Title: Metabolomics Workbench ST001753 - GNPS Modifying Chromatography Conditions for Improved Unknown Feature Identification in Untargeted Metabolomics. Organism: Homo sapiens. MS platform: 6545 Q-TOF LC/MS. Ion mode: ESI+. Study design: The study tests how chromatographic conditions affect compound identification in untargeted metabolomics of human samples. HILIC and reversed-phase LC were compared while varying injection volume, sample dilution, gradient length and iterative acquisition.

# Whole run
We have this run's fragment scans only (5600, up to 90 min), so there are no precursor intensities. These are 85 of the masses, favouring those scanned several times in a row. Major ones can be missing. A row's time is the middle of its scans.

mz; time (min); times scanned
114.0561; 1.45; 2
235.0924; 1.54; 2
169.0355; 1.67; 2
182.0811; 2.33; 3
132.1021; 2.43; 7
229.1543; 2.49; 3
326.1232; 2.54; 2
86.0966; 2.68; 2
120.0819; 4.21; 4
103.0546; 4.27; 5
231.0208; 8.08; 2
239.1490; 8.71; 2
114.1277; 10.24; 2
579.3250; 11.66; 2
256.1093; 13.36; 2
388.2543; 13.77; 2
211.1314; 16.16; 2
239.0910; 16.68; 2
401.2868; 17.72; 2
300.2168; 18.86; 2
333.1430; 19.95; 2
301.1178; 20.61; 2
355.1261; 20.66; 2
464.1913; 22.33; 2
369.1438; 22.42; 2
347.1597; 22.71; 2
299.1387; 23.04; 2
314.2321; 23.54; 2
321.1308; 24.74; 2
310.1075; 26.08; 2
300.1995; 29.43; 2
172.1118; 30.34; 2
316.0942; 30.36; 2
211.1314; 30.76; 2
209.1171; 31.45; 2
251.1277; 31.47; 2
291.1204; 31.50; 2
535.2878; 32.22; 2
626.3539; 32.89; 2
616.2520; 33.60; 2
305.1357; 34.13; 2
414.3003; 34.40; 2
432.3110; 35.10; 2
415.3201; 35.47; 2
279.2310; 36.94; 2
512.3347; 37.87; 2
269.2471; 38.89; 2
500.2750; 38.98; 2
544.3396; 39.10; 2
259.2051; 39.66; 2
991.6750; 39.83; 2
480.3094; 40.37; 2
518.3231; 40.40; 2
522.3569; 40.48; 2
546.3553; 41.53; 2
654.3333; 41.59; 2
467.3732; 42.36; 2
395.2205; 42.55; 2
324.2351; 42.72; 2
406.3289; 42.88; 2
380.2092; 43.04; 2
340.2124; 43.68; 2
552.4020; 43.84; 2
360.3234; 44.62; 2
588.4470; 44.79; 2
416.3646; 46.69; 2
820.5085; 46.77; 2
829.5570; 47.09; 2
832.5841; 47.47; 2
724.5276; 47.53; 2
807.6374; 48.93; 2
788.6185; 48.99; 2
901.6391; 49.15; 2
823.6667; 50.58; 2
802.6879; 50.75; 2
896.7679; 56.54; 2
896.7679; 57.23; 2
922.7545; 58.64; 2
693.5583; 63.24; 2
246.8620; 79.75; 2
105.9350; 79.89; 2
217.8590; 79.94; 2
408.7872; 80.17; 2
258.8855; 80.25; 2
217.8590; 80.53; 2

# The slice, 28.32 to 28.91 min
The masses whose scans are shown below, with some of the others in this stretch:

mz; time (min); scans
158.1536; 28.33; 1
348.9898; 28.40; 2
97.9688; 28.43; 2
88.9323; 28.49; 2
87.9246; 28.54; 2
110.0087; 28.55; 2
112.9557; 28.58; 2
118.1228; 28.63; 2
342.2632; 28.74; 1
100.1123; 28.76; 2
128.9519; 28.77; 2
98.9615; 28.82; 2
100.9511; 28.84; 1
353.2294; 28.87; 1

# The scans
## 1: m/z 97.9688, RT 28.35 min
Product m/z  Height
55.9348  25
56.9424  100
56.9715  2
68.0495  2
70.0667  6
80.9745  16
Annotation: Likely inorganic or metal-containing ion. (p = 0.80)

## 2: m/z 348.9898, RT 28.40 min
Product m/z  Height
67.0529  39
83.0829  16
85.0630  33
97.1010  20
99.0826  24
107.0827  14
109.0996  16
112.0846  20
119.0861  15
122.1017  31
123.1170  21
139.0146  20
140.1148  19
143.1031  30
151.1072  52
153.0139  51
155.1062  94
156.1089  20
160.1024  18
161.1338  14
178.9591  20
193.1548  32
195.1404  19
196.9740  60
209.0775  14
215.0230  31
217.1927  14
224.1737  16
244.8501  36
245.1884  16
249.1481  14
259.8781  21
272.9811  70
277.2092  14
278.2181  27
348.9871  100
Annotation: Ion formula probably C9H18Cl3NaO4P+.

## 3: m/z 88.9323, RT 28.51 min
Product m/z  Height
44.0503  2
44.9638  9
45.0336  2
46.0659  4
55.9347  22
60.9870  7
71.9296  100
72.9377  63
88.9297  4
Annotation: Likely inorganic or metal-containing ion. (p = 0.80)

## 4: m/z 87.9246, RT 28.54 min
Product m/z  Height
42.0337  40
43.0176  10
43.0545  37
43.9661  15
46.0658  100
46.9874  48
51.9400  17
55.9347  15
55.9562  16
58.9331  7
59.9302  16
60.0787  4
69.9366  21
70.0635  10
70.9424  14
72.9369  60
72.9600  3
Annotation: Losses from the precursor: CO to 59.9302.

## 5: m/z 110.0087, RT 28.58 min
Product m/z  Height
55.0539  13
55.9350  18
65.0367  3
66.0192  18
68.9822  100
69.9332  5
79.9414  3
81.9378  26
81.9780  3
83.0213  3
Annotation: Likely inorganic or metal-containing ion. (p = 0.80)

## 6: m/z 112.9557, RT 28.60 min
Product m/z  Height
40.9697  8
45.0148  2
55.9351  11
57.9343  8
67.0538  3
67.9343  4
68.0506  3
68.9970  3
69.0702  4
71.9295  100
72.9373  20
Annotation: Likely inorganic or metal-containing ion. (p = 0.80)

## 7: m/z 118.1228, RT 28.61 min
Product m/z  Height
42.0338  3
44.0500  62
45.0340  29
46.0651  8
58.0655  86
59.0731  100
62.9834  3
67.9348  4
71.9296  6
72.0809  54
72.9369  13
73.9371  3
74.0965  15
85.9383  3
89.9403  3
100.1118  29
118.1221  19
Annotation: Likely N,N-Diethylethanolamine, CCN(CC)CCO (C6H15NO, [M+H]+). (p = 0.80). Class: Organonitrogen compounds.
Candidates for C6H15NO [M+H]+, with the chance of each: N,N-Diethylethanolamine, CCN(CC)CCO 0.80 | other 0.20
Annotated peaks: 118.1221: C6H16NO+ precursor | 100.1118: C6H14N+ loss of H2O | 74.0965: C4H12N+ loss of C2H4O | 72.0809: C4H10N+ loss of C2H6O | 58.0655: C3H8N+ loss of C3H8O | 46.0651: C2H8N+ loss of C4H8O | 45.0340: C2H5O+ loss of C4H11N | 44.0500: C2H6N+ loss of C4H10O

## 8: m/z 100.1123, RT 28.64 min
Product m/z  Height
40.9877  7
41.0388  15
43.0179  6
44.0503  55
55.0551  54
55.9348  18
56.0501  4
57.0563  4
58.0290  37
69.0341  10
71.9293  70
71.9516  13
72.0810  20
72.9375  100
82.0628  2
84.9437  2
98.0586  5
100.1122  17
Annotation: Ion C6H14N+, likely [M+H]+ of C6H13N; structure open. Some main peaks are unassigned, so the spectrum may be mixed.

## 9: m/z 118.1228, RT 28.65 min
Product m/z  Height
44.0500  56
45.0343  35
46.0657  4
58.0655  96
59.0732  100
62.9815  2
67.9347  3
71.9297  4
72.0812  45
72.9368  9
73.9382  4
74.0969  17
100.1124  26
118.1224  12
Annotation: Likely N,N-Diethylethanolamine, CCN(CC)CCO (C6H15NO, [M+H]+). (p = 0.80). Class: Organonitrogen compounds.
Candidates for C6H15NO [M+H]+, with the chance of each: N,N-Diethylethanolamine, CCN(CC)CCO 0.80 | other 0.20
Annotated peaks: 118.1224: C6H16NO+ precursor | 100.1124: C6H14N+ loss of H2O | 74.0969: C4H12N+ loss of C2H4O | 72.0812: C4H10N+ loss of C2H6O | 58.0655: C3H8N+ loss of C3H8O | 45.0343: C2H5O+ loss of C4H11N | 44.0500: C2H6N+ loss of C4H10O

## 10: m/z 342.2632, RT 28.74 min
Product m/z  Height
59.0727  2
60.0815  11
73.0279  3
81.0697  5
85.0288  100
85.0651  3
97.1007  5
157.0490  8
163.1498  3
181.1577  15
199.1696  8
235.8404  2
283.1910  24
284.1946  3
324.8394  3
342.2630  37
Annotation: Level 3: CAR 12:1 | C19H35NO4 | [M+H]+.
Annotated peaks: 342.2630: C19H36NO4+ precursor | 283.1910: C16H27O4+ loss of C3H9N | 199.1696: C12H23O2+ | 181.1577: C12H21O+ | 157.0490: C7H9O4+ | 97.1007: C7H13+ | 85.0288: C4H5O2+ | 81.0697: C6H9+ | 60.0815: C3H10N+

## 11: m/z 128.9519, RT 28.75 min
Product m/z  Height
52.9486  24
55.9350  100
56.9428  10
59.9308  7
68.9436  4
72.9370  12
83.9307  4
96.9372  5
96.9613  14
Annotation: Likely inorganic or metal-containing ion. (p = 0.80)

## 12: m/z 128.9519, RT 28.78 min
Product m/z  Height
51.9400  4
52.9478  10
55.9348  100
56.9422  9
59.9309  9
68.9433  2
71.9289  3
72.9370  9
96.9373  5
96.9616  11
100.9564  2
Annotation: Likely inorganic or metal-containing ion. (p = 0.80)

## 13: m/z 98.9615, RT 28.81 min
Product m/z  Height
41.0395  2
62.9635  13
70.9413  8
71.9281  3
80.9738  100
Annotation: Likely inorganic or metal-containing ion. (p = 0.80)

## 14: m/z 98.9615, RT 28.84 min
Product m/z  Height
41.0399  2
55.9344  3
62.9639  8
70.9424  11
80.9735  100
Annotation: Likely inorganic or metal-containing ion. (p = 0.80)

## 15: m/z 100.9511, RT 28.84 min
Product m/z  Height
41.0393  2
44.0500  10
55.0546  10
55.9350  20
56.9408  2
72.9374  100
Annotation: No annotation.

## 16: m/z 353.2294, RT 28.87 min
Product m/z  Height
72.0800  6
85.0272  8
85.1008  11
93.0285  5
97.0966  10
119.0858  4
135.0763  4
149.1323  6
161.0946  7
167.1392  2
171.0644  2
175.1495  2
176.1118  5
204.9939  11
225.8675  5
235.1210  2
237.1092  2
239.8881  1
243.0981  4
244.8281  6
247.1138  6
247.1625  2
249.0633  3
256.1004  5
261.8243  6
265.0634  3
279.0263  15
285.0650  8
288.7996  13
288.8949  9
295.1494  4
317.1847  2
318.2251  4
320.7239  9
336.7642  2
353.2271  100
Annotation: Small ions: 149.1323 C11H17+, 119.0858 C9H11+, 85.1008 C6H13+, 72.0800 C4H10N+.

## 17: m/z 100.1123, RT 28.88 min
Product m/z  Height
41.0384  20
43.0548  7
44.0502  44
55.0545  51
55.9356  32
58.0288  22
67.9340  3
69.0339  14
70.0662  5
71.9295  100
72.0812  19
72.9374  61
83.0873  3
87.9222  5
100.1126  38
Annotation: Ion C6H14N+, likely [M+H]+ of C6H13N; structure open. Some main peaks are unassigned, so the spectrum may be mixed.

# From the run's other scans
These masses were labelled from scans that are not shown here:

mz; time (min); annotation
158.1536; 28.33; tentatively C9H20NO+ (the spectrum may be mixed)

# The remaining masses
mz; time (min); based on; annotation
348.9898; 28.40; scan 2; tentatively C9H18Cl3NaO4P+
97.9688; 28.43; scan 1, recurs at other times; probably an inorganic or metal-containing ion (perhaps background, or a peak's tail)
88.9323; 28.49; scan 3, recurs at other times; probably an inorganic or metal-containing ion (perhaps background, or a peak's tail)
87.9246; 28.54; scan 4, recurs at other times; not assigned (perhaps background, or a peak's tail)
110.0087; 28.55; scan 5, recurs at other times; probably an inorganic or metal-containing ion (perhaps background, or a peak's tail)
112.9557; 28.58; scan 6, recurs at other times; probably an inorganic or metal-containing ion (perhaps background, or a peak's tail)
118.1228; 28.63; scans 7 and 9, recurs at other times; likely N,N-Diethylethanolamine, C6H15NO [M+H]+, usually a lab contaminant (perhaps background, or a peak's tail)
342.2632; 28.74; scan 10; CAR 12:1, C19H35NO4 [M+H]+
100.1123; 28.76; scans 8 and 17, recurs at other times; probably C6H13N [M+H]+ (the spectrum may be mixed) (perhaps background, or a peak's tail)
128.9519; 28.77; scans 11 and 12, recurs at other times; probably an inorganic or metal-containing ion (perhaps background, or a peak's tail)
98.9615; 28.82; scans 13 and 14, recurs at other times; probably an inorganic or metal-containing ion (perhaps background, or a peak's tail)
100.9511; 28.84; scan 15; not assigned
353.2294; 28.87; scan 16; not assigned